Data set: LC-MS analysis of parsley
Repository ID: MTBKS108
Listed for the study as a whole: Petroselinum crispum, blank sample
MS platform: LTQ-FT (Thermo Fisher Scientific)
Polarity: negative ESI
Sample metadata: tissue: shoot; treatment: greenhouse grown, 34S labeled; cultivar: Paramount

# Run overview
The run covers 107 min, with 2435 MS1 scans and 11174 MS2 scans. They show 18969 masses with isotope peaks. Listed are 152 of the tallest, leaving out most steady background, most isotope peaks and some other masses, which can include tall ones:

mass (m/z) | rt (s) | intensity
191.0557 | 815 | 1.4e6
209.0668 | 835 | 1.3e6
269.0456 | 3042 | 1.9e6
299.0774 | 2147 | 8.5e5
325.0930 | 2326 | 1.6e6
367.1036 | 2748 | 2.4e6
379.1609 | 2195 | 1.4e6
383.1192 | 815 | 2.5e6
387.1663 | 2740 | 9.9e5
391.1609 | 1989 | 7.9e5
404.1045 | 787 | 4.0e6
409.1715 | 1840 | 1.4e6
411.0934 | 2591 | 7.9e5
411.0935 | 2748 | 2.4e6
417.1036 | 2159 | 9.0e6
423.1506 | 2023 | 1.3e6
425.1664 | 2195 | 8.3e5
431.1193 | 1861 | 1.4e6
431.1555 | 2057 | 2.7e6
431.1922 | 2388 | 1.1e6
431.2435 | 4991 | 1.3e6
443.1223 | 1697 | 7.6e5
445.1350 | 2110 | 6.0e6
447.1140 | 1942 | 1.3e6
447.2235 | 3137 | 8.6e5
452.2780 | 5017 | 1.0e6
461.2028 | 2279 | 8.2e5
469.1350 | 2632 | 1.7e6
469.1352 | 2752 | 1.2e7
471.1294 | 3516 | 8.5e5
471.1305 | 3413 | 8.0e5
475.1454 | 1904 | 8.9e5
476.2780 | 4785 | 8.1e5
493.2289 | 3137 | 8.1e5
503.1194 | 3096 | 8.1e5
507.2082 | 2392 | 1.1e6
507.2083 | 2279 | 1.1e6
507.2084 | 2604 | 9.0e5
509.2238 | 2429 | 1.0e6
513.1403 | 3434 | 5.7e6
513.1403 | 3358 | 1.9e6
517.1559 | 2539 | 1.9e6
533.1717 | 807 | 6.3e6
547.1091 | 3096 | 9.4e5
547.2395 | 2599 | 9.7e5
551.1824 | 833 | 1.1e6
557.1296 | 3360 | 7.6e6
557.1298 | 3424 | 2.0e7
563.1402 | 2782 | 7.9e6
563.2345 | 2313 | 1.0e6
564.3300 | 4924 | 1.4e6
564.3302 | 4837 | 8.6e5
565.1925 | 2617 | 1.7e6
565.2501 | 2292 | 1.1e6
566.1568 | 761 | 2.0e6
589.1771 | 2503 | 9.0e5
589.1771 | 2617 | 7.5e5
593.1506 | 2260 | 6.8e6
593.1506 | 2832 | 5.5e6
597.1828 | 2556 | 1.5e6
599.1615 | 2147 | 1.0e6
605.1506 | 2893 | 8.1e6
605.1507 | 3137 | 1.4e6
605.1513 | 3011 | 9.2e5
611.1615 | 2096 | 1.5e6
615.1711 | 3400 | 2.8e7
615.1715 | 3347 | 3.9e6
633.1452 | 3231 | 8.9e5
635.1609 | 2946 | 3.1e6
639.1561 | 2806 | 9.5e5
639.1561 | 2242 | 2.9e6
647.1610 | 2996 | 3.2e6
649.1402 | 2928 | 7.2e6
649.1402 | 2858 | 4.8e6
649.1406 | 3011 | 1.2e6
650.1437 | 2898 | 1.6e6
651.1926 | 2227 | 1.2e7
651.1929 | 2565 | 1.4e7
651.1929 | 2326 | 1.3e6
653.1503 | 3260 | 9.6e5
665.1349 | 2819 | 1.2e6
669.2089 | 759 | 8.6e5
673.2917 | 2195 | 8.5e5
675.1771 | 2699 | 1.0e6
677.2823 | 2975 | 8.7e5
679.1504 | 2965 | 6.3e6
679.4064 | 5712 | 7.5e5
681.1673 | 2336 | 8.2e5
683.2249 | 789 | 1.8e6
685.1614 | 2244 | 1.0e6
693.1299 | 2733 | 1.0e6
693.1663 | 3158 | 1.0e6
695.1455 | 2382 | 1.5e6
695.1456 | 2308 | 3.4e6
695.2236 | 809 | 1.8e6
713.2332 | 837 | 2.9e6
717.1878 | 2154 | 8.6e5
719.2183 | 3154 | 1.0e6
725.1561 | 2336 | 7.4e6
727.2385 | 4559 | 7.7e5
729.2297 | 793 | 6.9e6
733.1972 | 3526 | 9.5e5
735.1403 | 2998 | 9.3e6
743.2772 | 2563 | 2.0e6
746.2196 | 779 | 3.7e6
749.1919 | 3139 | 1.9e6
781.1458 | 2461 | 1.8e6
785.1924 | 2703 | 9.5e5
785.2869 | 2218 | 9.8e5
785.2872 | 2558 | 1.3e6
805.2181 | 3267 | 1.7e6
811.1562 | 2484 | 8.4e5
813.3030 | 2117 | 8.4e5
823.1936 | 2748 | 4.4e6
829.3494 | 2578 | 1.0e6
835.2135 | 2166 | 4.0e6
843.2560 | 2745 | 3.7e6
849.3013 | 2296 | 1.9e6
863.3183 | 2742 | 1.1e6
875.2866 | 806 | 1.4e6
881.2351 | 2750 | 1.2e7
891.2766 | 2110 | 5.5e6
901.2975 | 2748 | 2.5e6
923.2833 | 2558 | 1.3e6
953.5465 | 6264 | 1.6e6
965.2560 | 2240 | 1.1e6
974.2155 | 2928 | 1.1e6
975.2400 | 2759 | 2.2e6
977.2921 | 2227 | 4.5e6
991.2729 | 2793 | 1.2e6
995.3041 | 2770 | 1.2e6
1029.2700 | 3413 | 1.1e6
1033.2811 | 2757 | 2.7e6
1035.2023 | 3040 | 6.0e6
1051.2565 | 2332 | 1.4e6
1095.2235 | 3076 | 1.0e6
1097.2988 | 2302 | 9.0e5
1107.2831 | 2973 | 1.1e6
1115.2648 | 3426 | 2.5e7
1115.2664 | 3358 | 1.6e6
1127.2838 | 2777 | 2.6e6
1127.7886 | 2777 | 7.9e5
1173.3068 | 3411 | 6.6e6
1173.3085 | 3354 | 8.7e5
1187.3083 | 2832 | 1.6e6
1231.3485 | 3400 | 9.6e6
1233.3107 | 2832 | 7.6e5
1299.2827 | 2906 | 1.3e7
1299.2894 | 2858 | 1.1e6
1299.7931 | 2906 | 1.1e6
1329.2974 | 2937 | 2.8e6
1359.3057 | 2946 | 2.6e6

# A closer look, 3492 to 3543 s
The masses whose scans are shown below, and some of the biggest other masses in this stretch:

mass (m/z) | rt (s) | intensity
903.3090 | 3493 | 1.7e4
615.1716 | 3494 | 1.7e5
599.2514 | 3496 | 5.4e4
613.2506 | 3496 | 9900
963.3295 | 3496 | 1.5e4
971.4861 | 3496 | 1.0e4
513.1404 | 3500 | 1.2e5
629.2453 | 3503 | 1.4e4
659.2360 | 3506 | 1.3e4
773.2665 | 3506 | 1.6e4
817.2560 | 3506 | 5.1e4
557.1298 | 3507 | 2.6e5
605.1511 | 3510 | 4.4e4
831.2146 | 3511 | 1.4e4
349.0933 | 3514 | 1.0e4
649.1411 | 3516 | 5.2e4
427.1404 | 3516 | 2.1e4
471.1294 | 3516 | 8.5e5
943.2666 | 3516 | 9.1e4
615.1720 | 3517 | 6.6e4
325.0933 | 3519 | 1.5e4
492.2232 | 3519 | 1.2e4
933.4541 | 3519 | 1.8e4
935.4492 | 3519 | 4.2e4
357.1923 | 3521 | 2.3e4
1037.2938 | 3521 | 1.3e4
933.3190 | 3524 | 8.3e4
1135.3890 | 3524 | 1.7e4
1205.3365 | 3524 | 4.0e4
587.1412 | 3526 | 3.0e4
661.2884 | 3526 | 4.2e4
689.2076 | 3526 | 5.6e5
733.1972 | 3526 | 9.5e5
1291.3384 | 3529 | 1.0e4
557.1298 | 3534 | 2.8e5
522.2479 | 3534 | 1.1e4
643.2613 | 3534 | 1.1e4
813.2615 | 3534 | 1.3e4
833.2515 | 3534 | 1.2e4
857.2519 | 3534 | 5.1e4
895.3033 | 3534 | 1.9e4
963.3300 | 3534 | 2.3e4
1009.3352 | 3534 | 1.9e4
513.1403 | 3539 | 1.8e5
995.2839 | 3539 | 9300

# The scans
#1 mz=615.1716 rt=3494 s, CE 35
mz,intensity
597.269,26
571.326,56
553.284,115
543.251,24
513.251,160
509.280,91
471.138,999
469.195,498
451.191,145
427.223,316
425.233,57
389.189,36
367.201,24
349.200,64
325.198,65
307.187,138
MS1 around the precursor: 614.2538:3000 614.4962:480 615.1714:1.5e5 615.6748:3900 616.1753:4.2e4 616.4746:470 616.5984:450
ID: Ion formula C30H31O14-; adduct and structure open. A better scan would help confirm this. Some main peaks are unassigned, so the spectrum may be mixed.

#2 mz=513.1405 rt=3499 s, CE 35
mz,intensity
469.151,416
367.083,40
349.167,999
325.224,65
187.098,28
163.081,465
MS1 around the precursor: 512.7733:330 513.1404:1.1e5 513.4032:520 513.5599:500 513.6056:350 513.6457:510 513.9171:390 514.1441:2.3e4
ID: Ion formula C26H25O11-; adduct and structure open. A better scan would help confirm this. Some main peaks are unassigned, so the spectrum may be mixed.

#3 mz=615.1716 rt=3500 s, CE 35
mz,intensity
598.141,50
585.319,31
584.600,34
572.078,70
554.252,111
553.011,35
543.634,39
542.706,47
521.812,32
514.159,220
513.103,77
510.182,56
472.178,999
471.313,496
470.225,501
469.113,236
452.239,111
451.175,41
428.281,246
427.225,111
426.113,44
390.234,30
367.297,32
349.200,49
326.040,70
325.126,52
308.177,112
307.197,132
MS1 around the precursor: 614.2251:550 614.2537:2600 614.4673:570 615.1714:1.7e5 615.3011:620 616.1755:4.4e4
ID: Ion formula C30H31O14-; adduct and structure open. A better scan would help confirm this. Some main peaks are unassigned, so the spectrum may be mixed.

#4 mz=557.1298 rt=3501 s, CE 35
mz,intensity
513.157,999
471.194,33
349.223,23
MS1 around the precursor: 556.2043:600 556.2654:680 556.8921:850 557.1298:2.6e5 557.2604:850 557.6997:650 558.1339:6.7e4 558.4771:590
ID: Best ion formula, uncertain: C27H25O13-. A better scan would help confirm this. Some main peaks are unassigned, so the spectrum may be mixed.

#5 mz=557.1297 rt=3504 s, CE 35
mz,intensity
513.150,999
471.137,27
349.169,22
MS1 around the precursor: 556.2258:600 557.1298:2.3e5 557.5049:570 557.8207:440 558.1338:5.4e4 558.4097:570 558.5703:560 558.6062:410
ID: Best ion formula, uncertain: C27H25O13-. A better scan would help confirm this. Some main peaks are unassigned, so the spectrum may be mixed.

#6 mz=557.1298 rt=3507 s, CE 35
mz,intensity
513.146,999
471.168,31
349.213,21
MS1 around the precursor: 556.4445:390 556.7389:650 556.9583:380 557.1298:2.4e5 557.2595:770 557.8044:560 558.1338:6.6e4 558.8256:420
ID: Best ion formula, uncertain: C27H25O13-. A better scan would help confirm this.

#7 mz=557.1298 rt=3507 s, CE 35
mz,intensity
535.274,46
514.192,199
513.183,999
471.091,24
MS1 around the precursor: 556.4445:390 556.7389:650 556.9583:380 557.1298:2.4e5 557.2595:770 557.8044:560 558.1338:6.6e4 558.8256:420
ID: Best ion formula, uncertain: C27H25O13-. A better scan would help confirm this. Some main peaks are unassigned, so the spectrum may be mixed.

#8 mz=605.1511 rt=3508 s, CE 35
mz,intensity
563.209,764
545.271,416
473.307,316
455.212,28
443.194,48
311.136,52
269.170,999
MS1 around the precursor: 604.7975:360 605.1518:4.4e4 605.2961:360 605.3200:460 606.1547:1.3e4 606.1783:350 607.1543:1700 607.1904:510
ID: Best ion formula, uncertain: C28H29O15-. A better scan would help confirm this. Some main peaks are unassigned, so the spectrum may be mixed.

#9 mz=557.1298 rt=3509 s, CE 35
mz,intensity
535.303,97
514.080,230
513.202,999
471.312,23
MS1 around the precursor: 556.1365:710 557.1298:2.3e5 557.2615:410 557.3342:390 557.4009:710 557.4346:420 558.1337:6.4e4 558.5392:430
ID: Best ion formula, uncertain: C27H25O13-. A better scan would help confirm this. Some main peaks are unassigned, so the spectrum may be mixed.

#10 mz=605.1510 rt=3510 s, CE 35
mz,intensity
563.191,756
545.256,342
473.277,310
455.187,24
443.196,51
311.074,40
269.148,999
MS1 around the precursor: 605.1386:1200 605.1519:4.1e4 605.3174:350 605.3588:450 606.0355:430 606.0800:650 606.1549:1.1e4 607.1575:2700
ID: Best ion formula, uncertain: C28H29O15-. A better scan would help confirm this. Some main peaks are unassigned, so the spectrum may be mixed.

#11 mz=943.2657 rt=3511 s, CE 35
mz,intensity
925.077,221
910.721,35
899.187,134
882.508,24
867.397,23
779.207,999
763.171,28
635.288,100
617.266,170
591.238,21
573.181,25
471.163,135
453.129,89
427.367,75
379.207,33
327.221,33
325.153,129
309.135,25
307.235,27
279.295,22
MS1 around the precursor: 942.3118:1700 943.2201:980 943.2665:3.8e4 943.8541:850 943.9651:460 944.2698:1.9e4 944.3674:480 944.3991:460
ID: Best ion formula, uncertain: C48H47O20-. This ion alone may not settle the call. (p = 0.62).
Annotated peaks:
779.207: C35H39O20- (C13H8 lost)

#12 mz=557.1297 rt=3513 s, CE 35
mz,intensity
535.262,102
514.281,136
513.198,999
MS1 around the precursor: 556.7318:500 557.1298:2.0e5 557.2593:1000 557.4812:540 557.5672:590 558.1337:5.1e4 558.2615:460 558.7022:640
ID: Best ion formula, uncertain: C27H25O13-. A better scan would help confirm this. Some main peaks are unassigned, so the spectrum may be mixed.

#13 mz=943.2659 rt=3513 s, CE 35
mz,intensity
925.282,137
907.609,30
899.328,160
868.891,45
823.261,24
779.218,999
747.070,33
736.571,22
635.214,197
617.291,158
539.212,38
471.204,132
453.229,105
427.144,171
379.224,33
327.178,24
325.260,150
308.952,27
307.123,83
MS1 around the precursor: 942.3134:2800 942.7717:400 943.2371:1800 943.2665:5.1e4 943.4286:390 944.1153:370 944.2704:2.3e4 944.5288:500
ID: Best ion formula, uncertain: C48H47O20-. (p = 0.67).
Annotated peaks:
779.218: C39H39O17- (C9H8O3 lost)
635.214: C34H35O12-
617.291: C40H41O6-
471.204: C26H31O8-
453.229: C27H33O6-
427.144: C16H27O13-

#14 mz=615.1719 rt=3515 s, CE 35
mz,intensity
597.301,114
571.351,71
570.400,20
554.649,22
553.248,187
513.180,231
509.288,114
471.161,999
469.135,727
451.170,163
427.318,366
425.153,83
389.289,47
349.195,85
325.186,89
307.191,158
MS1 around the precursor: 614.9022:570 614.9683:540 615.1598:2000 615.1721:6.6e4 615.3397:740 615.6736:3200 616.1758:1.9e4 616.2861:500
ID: Ion formula C30H31O14-; adduct and structure open. A better scan would help confirm this. Some main peaks are unassigned, so the spectrum may be mixed.

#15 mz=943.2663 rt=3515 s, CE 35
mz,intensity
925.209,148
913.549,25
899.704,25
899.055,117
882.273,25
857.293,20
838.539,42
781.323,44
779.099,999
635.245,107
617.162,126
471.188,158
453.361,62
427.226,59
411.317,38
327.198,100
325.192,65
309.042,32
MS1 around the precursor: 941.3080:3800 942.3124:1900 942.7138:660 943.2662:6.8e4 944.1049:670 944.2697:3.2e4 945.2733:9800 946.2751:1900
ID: Best ion formula, uncertain: C48H47O20-. A better scan would help confirm this. Some main peaks are unassigned, so the spectrum may be mixed.

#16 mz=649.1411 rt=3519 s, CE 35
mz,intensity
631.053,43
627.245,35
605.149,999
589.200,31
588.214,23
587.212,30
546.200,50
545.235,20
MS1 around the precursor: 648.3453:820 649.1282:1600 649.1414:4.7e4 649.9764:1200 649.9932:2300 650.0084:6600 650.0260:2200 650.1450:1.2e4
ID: Ranked ion formulas (unconfirmed): C29H29O17-, score 0.47. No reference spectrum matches.

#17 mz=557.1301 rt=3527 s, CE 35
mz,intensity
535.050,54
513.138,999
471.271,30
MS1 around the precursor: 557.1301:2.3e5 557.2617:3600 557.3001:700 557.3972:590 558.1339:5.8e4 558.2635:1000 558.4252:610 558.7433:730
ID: C27H25O13-; most likely C27H26O13 as [M-H]-. No structure assigned. A better scan would help confirm this. (p = 0.70).
Annotated peaks:
513.138: C26H25O11- (CO2 lost)

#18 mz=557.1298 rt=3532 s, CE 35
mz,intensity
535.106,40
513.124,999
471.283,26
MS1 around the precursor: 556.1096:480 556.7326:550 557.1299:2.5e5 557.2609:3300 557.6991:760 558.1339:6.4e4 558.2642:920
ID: Best ion formula, uncertain: C27H25O13-. A better scan would help confirm this. Some main peaks are unassigned, so the spectrum may be mixed.

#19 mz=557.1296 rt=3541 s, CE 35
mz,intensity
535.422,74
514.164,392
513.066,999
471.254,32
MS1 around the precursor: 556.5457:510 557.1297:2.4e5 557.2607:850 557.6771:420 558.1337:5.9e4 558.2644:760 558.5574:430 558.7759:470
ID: C27H25O13-; most likely C27H26O13 as [M-H]-. No structure assigned. A better scan would help confirm this. (p = 0.70).
Annotated peaks:
513.066: C24H17O13- (C3H8 lost)

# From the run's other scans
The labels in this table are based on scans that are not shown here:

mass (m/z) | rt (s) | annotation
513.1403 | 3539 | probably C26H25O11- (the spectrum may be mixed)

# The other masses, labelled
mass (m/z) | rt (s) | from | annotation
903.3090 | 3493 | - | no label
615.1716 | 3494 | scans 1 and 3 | probably C30H31O14- (the spectrum may be mixed)
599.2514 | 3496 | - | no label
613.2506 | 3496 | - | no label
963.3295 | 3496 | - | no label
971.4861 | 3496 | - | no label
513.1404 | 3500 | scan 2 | probably C26H25O11- (the spectrum may be mixed)
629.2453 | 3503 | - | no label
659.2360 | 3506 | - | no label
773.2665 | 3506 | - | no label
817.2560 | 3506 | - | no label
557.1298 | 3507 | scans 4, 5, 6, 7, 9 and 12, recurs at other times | tentatively C27H25O13- (the spectrum may be mixed) (perhaps background, or a peak's tail)
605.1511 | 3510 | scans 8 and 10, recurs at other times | tentatively C28H29O15- (the spectrum may be mixed) (perhaps background, or a peak's tail)
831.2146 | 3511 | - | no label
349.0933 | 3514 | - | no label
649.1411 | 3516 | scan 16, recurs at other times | no label (perhaps background, or a peak's tail)
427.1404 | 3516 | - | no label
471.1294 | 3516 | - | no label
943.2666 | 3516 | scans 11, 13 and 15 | tentatively C48H47O20-
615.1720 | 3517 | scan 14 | probably C30H31O14- (the spectrum may be mixed)
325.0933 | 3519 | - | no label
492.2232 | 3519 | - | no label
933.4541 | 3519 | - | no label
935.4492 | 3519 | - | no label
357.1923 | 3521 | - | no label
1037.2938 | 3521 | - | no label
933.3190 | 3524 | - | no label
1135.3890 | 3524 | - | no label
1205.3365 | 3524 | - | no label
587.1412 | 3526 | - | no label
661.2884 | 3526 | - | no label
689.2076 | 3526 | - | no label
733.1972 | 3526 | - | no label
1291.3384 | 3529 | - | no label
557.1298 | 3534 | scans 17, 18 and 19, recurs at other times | probably C27H26O13 [M-H]- (perhaps background, or a peak's tail)
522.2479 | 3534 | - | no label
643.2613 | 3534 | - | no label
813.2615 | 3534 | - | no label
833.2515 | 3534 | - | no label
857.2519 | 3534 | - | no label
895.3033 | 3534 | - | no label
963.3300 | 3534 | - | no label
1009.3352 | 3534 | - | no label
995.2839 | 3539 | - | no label